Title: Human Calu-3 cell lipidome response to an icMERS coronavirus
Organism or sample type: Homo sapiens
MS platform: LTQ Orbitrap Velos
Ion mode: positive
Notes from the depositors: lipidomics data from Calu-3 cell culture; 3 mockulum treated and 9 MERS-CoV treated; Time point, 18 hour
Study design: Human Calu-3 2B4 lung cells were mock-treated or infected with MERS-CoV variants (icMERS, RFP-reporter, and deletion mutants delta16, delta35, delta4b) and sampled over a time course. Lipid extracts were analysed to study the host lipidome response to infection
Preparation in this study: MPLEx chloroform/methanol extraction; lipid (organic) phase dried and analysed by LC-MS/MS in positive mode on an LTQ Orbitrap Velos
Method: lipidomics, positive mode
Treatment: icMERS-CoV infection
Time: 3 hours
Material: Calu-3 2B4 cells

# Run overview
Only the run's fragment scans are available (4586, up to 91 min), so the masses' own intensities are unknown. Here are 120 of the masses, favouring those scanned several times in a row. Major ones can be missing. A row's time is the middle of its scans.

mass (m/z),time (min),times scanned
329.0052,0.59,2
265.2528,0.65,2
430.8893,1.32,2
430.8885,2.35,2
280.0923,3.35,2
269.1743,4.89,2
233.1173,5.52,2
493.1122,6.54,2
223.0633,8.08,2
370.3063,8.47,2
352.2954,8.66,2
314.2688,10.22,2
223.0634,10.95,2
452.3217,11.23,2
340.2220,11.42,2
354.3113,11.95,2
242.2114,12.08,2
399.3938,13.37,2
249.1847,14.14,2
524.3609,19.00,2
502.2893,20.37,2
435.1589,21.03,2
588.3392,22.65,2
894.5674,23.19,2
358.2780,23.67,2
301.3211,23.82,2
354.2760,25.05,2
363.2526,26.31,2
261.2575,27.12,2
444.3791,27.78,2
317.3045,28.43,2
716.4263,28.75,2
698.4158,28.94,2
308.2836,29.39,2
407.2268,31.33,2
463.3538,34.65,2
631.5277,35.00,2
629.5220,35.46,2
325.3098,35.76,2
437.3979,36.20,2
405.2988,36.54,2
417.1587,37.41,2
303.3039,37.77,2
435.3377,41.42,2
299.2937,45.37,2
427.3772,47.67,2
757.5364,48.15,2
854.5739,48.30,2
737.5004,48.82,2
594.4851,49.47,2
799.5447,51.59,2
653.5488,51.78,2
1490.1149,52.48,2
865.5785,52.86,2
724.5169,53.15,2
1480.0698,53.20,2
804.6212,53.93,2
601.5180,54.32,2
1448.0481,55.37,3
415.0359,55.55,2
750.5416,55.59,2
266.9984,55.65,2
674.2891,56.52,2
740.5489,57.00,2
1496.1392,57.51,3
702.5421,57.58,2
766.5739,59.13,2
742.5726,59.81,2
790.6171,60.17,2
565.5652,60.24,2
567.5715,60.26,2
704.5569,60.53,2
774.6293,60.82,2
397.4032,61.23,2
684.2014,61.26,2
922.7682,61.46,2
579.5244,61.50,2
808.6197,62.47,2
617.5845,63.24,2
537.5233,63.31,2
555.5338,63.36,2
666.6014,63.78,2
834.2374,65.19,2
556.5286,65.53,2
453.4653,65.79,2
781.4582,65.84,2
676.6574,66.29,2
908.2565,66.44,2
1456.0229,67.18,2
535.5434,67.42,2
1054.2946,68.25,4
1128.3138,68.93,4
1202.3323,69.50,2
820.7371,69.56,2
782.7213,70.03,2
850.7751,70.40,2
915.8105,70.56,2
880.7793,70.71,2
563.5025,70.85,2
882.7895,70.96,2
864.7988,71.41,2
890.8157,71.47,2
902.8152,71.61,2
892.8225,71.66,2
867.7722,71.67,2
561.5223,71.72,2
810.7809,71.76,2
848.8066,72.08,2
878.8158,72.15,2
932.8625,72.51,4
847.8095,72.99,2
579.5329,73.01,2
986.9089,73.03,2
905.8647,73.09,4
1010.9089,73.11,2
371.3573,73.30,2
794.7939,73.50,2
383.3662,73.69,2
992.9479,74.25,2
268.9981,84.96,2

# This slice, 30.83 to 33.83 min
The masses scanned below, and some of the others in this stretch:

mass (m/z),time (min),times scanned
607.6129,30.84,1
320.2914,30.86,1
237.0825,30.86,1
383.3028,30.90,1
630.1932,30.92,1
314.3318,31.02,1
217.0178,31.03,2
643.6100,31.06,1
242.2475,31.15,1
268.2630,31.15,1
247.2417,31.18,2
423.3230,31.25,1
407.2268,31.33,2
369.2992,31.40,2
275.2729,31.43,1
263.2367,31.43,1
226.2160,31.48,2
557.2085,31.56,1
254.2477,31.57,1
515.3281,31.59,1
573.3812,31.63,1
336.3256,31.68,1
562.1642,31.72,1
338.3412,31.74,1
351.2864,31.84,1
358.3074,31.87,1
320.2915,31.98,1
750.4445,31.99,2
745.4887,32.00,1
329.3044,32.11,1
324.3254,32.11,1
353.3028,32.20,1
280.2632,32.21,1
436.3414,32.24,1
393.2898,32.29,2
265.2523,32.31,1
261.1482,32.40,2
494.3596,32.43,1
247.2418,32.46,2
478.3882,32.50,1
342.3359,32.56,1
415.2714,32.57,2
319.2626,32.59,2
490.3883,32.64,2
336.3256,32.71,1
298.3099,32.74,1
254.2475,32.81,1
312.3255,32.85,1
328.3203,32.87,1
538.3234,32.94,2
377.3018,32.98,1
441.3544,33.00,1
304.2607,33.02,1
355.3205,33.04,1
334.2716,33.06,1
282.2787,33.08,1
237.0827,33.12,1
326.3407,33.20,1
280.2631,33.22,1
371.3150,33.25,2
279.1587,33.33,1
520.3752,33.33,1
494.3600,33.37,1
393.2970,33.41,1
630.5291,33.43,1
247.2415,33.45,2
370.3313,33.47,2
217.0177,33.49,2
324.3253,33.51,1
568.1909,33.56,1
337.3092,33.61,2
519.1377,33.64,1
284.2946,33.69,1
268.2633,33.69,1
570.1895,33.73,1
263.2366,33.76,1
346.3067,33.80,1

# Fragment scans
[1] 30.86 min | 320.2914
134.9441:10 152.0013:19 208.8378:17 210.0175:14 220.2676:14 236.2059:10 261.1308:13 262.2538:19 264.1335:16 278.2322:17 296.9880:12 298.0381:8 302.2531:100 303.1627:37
Tentative composition C19H39NNaO+. This ion alone may not settle the call. Some main peaks are unassigned, so the spectrum may be mixed.

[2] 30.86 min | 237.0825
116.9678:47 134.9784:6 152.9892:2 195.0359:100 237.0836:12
Reads as inorganic or metal-containing ion. Confidence 0.93.

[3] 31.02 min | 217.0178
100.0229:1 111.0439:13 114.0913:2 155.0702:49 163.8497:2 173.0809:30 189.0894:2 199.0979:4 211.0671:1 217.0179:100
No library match. No confident formula. Low-mass fragments fit 111.0439 C6H7O2+.

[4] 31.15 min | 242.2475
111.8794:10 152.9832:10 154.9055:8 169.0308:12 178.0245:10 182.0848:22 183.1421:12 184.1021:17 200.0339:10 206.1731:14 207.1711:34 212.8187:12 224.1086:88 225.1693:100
Tentative composition C15H32NO+. A better scan would help confirm this. Some main peaks are unassigned, so the spectrum may be mixed.

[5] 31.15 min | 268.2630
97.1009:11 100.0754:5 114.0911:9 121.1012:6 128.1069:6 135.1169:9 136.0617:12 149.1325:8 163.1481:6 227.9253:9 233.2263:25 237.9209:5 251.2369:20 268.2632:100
A weak lead: FA 17:1 amide, C17H33NO, [M+H]+. Confidence 0.55.
Assigned peaks: 97.1009 C7H13+ (C10H21NO lost); 100.0754 C5H10NO+ (C12H24 lost); 114.0911 C6H12NO+ (C11H22 lost); 121.1012 C9H13+; 128.1069 C7H14NO+ (C10H20 lost); 135.1169 C10H15+; 233.2263 C17H29+ (H2O + NH3 lost); 251.2369 C17H31O+ (NH3 lost); 268.2632 precursor

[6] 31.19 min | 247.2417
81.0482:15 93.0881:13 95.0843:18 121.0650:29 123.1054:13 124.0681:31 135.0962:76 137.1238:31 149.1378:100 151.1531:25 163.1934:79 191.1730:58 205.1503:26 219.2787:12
Composition C18H31+; not identified further. A better scan would help confirm this. Some main peaks are unassigned, so the spectrum may be mixed.

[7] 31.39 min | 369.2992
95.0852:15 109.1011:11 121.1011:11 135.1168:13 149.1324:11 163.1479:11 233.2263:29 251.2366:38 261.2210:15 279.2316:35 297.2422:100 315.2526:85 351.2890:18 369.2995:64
Composition C22H41O4+; not identified further. Confidence 0.92.
Assigned peaks: 95.0852 C7H11+; 109.1011 C8H13+; 121.1011 C9H13+; 135.1168 C10H15+; 149.1324 C11H17+; 163.1479 C12H19+; 233.2263 C17H29+ (C5H12O4 lost); 251.2366 C17H31O+ (C5H10O3 lost); 279.2316 C18H31O2+ (C4H10O2 lost); 297.2422 C18H33O3+ (C4H8O lost); 315.2526 C18H35O4+ (C4H6 lost); 351.2890 C22H39O3+ (H2O lost); 369.2995 precursor
Chance of each structure: 1,6-dioxacyclotetracosane-7,24-dione, O=C1CCCCCCCCCCCCCCCCC(=O)OCCCCO1 as [M+H]+: 25%; O=C(O)CCCCCCCCCCCCCCCCC(=O)OCCCCO as [M+H-H2O]+ (in silico): 4%; not listed: 71%

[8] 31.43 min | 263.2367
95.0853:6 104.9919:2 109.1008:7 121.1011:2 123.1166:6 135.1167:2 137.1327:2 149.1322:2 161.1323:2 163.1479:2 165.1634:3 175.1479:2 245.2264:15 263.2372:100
Composition C18H31O+; not identified further. Confidence 1.00. Likely class: Fatty Acyls.
Assigned peaks: 95.0853 C7H11+ (C11H20O lost); 109.1008 C8H13+ (C10H18O lost); 121.1011 C9H13+ (C9H18O lost); 123.1166 C9H15+ (C9H16O lost); 135.1167 C10H15+ (C8H16O lost); 137.1327 C10H17+ (C8H14O lost); 149.1322 C11H17+ (C7H14O lost); 161.1323 C12H17+ (C6H14O lost); 163.1479 C12H19+ (C6H12O lost); 165.1634 C12H21+ (C6H10O lost); 175.1479 C13H19+ (C5H12O lost); 245.2264 C18H29+ (H2O lost); 263.2372 precursor

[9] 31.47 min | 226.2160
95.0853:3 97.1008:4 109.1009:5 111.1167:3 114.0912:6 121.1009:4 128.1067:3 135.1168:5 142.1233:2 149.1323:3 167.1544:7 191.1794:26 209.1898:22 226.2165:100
Composition C14H28NO+; not identified further. Confidence 0.92. Likely class: Fatty Acyls.
Assigned peaks: 95.0853 C7H11+ (C7H17NO lost); 97.1008 C7H13+ (C7H15NO lost); 109.1009 C8H13+ (C6H15NO lost); 111.1167 C8H15+ (C6H13NO lost); 114.0912 C6H12NO+ (C8H16 lost); 121.1009 C9H13+; 128.1067 C7H14NO+ (C7H14 lost); 142.1233 C8H16NO+ (C6H12 lost); 149.1323 C11H17+; 191.1794 C14H23+ (H2O + NH3 lost); 209.1898 C14H25O+ (NH3 lost); 226.2165 precursor

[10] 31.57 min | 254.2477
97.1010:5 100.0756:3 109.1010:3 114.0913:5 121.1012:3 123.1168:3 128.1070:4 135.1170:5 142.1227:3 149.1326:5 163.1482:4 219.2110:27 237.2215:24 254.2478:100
C16H32NO+; most likely C16H31NO as [M+H]+. No structure assigned. Confidence 0.91. Likely class: Fatty Acyls.
Assigned peaks: 97.1010 C7H13+ (C9H19NO lost); 100.0756 C5H10NO+ (C11H22 lost); 109.1010 C8H13+ (C8H19NO lost); 114.0913 C6H12NO+ (C10H20 lost); 121.1012 C9H13+; 123.1168 C9H15+ (C7H17NO lost); 128.1070 C7H14NO+ (C9H18 lost); 135.1170 C10H15+; 142.1227 C8H16NO+ (C8H16 lost); 219.2110 C16H27+ (H2O + NH3 lost); 237.2215 C16H29O+ (NH3 lost); 254.2478 precursor

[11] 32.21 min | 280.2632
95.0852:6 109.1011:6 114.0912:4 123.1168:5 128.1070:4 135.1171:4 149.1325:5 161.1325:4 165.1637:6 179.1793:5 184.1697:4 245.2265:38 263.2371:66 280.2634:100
Composition C18H34NO+; not identified further. Confidence 1.00. Likely class: Fatty Acyls.
Assigned peaks: 95.0852 C7H11+ (C11H23NO lost); 109.1011 C8H13+ (C10H21NO lost); 114.0912 C6H12NO+ (C12H22 lost); 123.1168 C9H15+ (C9H19NO lost); 128.1070 C7H14NO+ (C11H20 lost); 135.1171 C10H15+ (C8H19NO lost); 149.1325 C11H17+ (C7H17NO lost); 165.1637 C12H21+ (C6H13NO lost); 179.1793 C13H23+ (C5H11NO lost); 184.1697 C11H22NO+ (C7H12 lost); 245.2265 C18H29+ (H2O + NH3 lost); 263.2371 C18H31O+ (NH3 lost); 280.2634 precursor

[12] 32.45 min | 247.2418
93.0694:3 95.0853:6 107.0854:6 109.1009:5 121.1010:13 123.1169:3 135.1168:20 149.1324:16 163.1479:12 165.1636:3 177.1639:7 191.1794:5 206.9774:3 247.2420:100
Composition C18H31+; not identified further. Confidence 1.00.
Assigned peaks: 93.0694 C7H9+ (C11H22 lost); 95.0853 C7H11+ (C11H20 lost); 107.0854 C8H11+ (C10H20 lost); 109.1009 C8H13+ (C10H18 lost); 121.1010 C9H13+ (C9H18 lost); 123.1169 C9H15+ (C9H16 lost); 135.1168 C10H15+ (C8H16 lost); 149.1324 C11H17+ (C7H14 lost); 163.1479 C12H19+ (C6H12 lost); 165.1636 C12H21+ (C6H10 lost); 177.1639 C13H21+ (C5H10 lost); 191.1794 C14H23+ (C4H8 lost); 247.2420 precursor

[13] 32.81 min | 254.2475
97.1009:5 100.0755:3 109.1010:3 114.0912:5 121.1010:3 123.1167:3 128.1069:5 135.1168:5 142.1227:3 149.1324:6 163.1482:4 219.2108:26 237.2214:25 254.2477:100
C16H32NO+; most likely C16H31NO as [M+H]+. No structure assigned. Confidence 0.91. Likely class: Fatty Acyls.
Assigned peaks: 97.1009 C7H13+ (C9H19NO lost); 100.0755 C5H10NO+ (C11H22 lost); 109.1010 C8H13+ (C8H19NO lost); 114.0912 C6H12NO+ (C10H20 lost); 121.1010 C9H13+; 123.1167 C9H15+ (C7H17NO lost); 128.1069 C7H14NO+ (C9H18 lost); 135.1168 C10H15+; 142.1227 C8H16NO+ (C8H16 lost); 219.2108 C16H27+ (H2O + NH3 lost); 237.2214 C16H29O+ (NH3 lost); 254.2477 precursor

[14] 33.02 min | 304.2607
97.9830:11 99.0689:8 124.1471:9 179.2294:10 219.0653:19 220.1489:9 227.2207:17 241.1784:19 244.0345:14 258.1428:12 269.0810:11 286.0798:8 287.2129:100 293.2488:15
Tentative composition C18H35NNaO+. This ion alone may not settle the call. Some main peaks are unassigned, so the spectrum may be mixed.

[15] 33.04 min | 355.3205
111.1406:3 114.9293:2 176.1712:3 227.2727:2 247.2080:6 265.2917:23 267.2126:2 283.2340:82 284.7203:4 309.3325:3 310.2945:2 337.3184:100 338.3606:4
Tentative composition C22H43O3+. A better scan would help confirm this. Some main peaks are unassigned, so the spectrum may be mixed.

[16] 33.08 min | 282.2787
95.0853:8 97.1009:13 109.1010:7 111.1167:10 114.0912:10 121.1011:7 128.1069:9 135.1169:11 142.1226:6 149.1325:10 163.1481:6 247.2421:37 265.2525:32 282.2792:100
Lipid FA 18:1 amide (C18H35NO, [M+H]+), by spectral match. The chain is known only by its carbons and double bonds. Class: fatty acid amide.
Assigned peaks: 95.0853 C7H11+ (C11H25NO lost); 97.1009 C7H13+ (C11H23NO lost); 109.1010 C8H13+ (C10H23NO lost); 111.1167 C8H15+ (C10H21NO lost); 114.0912 C6H12NO+ (C12H24 lost); 121.1011 C9H13+; 128.1069 C7H14NO+ (C11H22 lost); 135.1169 C10H15+; 142.1226 C8H16NO+ (C10H20 lost); 149.1325 C11H17+; 247.2421 C18H31+ (H2O + NH3 lost); 265.2525 C18H33O+ (NH3 lost); 282.2792 precursor

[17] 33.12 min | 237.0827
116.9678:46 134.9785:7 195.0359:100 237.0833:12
Reads as inorganic or metal-containing ion. Confidence 0.93.

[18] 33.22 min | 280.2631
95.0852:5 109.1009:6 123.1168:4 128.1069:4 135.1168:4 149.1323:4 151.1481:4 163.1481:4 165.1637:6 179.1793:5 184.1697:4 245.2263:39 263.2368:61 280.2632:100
Composition C18H34NO+; not identified further. Confidence 1.00.
Assigned peaks: 95.0852 C7H11+ (C11H23NO lost); 109.1009 C8H13+ (C10H21NO lost); 123.1168 C9H15+ (C9H19NO lost); 128.1069 C7H14NO+ (C11H20 lost); 135.1168 C10H15+ (C8H19NO lost); 149.1323 C11H17+ (C7H17NO lost); 151.1481 C11H19+ (C7H15NO lost); 163.1481 C12H19+ (C6H15NO lost); 165.1637 C12H21+ (C6H13NO lost); 179.1793 C13H23+ (C5H11NO lost); 184.1697 C11H22NO+ (C7H12 lost); 245.2263 C18H29+ (H2O + NH3 lost); 263.2368 C18H31O+ (NH3 lost); 280.2632 precursor

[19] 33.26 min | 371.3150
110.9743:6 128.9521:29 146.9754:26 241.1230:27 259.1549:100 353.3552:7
Composition C22H43O4+; not identified further. A better scan would help confirm this. Some main peaks are unassigned, so the spectrum may be mixed.

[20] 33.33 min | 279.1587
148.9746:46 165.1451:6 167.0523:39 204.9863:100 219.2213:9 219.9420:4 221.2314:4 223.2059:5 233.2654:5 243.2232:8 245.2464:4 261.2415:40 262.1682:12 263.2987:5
Composition C16H23O4+; not identified further. A better scan would help confirm this. Some main peaks are unassigned, so the spectrum may be mixed.

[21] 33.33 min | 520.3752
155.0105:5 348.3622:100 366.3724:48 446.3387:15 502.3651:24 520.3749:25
Probably LPC O-19:2, C27H54NO6P, as [M+H]+. Confidence 0.81.
Assigned peaks: 155.0105 C3H8O5P+; 348.3622 C24H46N+ (C3H9O6P lost); 366.3724 C24H48NO+ (C3H7O5P lost); 446.3387 C24H49NO4P+ (C3H6O2 lost); 502.3651 C27H53NO5P+ (H2O lost); 520.3749 precursor

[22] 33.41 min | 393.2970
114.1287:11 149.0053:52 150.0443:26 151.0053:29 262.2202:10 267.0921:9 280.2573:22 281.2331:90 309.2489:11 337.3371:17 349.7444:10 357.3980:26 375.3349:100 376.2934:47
Tentative composition C22H42NaO4+. This ion alone may not settle the call.

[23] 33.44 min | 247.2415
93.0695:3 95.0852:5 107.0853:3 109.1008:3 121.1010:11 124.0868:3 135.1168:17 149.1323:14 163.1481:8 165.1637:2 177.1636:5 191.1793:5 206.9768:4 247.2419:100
Composition C18H31+; not identified further. Confidence 1.00.
Assigned peaks: 93.0695 C7H9+ (C11H22 lost); 95.0852 C7H11+ (C11H20 lost); 107.0853 C8H11+ (C10H20 lost); 109.1008 C8H13+ (C10H18 lost); 121.1010 C9H13+ (C9H18 lost); 135.1168 C10H15+ (C8H16 lost); 149.1323 C11H17+ (C7H14 lost); 163.1481 C12H19+ (C6H12 lost); 165.1637 C12H21+ (C6H10 lost); 177.1636 C13H21+ (C5H10 lost); 191.1793 C14H23+ (C4H8 lost); 247.2419 precursor

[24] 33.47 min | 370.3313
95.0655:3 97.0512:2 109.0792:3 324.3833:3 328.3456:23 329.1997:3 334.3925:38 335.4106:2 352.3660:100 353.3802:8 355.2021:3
Composition C22H44NO3+; not identified further. A better scan would help confirm this. Some main peaks are unassigned, so the spectrum may be mixed.

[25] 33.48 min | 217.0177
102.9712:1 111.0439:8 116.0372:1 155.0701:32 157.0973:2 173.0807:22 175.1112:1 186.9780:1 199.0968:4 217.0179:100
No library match. No confident formula. Low-mass fragments fit 111.0439 C6H7O2+.

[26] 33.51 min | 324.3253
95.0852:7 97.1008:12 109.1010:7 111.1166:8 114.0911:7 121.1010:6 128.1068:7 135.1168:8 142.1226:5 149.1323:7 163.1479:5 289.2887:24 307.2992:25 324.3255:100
C21H42NO+; most likely C21H41NO as [M+H]+. No structure assigned. Confidence 0.94. Likely class: Fatty Acyls.
Assigned peaks: 95.0852 C7H11+; 97.1008 C7H13+; 109.1010 C8H13+; 111.1166 C8H15+; 114.0911 C6H12NO+; 121.1010 C9H13+; 128.1068 C7H14NO+ (C14H28 lost); 135.1168 C10H15+; 142.1226 C8H16NO+ (C13H26 lost); 149.1323 C11H17+; 163.1479 C12H19+; 289.2887 C21H37+ (H2O + NH3 lost); 307.2992 C21H39O+ (NH3 lost); 324.3255 precursor

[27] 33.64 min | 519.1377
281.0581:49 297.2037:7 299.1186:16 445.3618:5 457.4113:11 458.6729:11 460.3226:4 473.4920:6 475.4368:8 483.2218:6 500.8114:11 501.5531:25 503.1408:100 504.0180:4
Reads as siloxane background ion. A better scan would help confirm this. Confidence 0.93.

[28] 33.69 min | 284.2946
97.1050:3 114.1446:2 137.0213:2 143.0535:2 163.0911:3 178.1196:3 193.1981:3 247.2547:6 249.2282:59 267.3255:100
Tentative composition C18H38NO+. Some main peaks are unassigned, so the spectrum may be mixed.

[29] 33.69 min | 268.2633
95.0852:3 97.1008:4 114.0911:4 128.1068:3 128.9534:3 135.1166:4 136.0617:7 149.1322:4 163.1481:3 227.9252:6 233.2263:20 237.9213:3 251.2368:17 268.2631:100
A weak lead: FA 17:1 amide, C17H33NO, [M+H]+. Confidence 0.56.
Assigned peaks: 95.0852 C7H11+ (C10H23NO lost); 97.1008 C7H13+ (C10H21NO lost); 114.0911 C6H12NO+ (C11H22 lost); 128.1068 C7H14NO+ (C10H20 lost); 135.1166 C10H15+; 233.2263 C17H29+ (H2O + NH3 lost); 251.2368 C17H31O+ (NH3 lost); 268.2631 precursor

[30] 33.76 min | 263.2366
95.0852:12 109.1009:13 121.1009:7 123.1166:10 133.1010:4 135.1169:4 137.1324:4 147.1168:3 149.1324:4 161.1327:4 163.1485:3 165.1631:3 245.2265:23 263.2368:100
Probably FA 18:2, C18H32O2, as [M+H-H2O]+. Confidence 0.71.
Assigned peaks: 95.0852 C7H11+ (C11H20O lost); 109.1009 C8H13+ (C10H18O lost); 121.1009 C9H13+ (C9H18O lost); 123.1166 C9H15+ (C9H16O lost); 133.1010 C10H13+ (C8H18O lost); 135.1169 C10H15+ (C8H16O lost); 137.1324 C10H17+ (C8H14O lost); 147.1168 C11H15+ (C7H16O lost); 149.1324 C11H17+ (C7H14O lost); 161.1327 C12H17+ (C6H14O lost); 163.1485 C12H19+ (C6H12O lost); 165.1631 C12H21+ (C6H10O lost); 245.2265 C18H29+ (H2O lost); 263.2368 precursor

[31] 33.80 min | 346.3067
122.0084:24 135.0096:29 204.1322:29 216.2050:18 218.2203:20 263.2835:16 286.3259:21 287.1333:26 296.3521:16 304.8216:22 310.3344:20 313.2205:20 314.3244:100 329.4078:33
Composition C21H41NNaO+; not identified further. This ion alone may not settle the call. Some main peaks are unassigned, so the spectrum may be mixed.

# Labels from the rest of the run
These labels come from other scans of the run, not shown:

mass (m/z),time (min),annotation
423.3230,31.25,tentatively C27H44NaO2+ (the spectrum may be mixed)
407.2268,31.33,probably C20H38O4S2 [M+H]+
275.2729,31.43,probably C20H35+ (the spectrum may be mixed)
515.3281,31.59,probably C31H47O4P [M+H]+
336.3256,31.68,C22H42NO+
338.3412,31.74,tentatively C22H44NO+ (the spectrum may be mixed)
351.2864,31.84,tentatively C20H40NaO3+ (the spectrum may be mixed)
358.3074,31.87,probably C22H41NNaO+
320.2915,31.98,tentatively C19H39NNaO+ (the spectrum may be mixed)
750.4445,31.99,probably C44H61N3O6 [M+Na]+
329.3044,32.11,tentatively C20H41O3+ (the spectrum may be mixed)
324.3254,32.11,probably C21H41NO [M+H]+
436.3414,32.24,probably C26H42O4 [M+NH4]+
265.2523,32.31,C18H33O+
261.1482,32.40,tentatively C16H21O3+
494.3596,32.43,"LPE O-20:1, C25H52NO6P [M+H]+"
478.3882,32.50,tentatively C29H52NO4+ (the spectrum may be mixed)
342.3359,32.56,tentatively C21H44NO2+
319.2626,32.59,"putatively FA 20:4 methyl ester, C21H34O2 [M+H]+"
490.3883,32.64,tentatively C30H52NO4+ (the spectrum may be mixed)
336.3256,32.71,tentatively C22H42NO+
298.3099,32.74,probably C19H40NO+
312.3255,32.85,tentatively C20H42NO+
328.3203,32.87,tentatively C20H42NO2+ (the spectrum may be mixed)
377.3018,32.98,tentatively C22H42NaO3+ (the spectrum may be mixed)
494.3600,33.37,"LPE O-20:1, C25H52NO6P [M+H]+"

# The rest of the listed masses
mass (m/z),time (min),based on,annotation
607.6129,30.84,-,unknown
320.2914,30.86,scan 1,tentatively C19H39NNaO+ (the spectrum may be mixed)
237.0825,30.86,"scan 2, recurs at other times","probably an inorganic or metal-containing ion (perhaps background, or a peak's tail)"
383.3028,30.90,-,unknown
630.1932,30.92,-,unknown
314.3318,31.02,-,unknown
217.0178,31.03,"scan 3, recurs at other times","unknown (perhaps background, or a peak's tail)"
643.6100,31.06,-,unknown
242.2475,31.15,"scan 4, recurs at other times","tentatively C15H32NO+ (the spectrum may be mixed) (perhaps background, or a peak's tail)"
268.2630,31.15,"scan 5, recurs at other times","tentatively FA 17:1 amide, C17H33NO [M+H]+, usually a lab contaminant (perhaps background, or a peak's tail)"
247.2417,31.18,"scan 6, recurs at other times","probably C18H31+ (the spectrum may be mixed) (perhaps background, or a peak's tail)"
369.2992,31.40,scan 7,C22H41O4+
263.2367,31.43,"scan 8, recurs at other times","C18H31O+ (perhaps background, or a peak's tail)"
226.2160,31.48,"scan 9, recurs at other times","C14H28NO+ (perhaps background, or a peak's tail)"
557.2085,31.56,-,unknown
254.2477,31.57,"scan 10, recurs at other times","probably C16H31NO [M+H]+ (perhaps background, or a peak's tail)"
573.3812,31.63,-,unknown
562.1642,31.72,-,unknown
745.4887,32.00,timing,probably [M+NH4]+ of the molecule that gives 750.4445 (C44H61N3O6)
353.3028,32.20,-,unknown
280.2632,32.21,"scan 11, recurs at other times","C18H34NO+ (perhaps background, or a peak's tail)"
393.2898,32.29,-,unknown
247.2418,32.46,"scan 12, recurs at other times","C18H31+ (perhaps background, or a peak's tail)"
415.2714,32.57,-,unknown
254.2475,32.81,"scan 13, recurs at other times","probably C16H31NO [M+H]+ (perhaps background, or a peak's tail)"
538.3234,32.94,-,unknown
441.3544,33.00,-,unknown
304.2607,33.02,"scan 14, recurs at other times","tentatively C18H35NNaO+ (the spectrum may be mixed) (perhaps background, or a peak's tail)"
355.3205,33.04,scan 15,tentatively C22H43O3+ (the spectrum may be mixed)
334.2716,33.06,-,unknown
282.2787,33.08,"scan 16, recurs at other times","putatively FA 18:1 amide, C18H35NO [M+H]+, usually a lab contaminant (perhaps background, or a peak's tail)"
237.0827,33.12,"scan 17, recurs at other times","probably an inorganic or metal-containing ion (perhaps background, or a peak's tail)"
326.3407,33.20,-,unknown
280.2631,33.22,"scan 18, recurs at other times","C18H34NO+ (perhaps background, or a peak's tail)"
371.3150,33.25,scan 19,probably C22H43O4+ (the spectrum may be mixed)
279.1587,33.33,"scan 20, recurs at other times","probably C16H23O4+ (the spectrum may be mixed) (perhaps background, or a peak's tail)"
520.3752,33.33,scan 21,"likely LPC O-19:2, C27H54NO6P [M+H]+"
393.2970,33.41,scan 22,tentatively C22H42NaO4+
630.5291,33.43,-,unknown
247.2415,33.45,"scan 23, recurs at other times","C18H31+ (perhaps background, or a peak's tail)"
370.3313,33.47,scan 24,probably C22H44NO3+ (the spectrum may be mixed)
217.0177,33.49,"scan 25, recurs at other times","unknown (perhaps background, or a peak's tail)"
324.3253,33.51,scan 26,probably C21H41NO [M+H]+
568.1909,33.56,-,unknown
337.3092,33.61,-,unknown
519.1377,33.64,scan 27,probably a siloxane background ion
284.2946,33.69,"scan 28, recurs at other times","tentatively C18H38NO+ (the spectrum may be mixed) (perhaps background, or a peak's tail)"
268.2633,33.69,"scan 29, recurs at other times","tentatively FA 17:1 amide, C17H33NO [M+H]+, usually a lab contaminant (perhaps background, or a peak's tail)"
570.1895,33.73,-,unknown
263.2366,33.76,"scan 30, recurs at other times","likely FA 18:2, C18H32O2 [M+H-H2O]+ (perhaps background, or a peak's tail)"
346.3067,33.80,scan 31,probably C21H41NNaO+ (the spectrum may be mixed)

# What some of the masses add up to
- At 31.99 min, 2 masses probably come from one molecule, C44H61N3O6: 750.4445 [M+Na]+ and 745.4887 [M+NH4]+.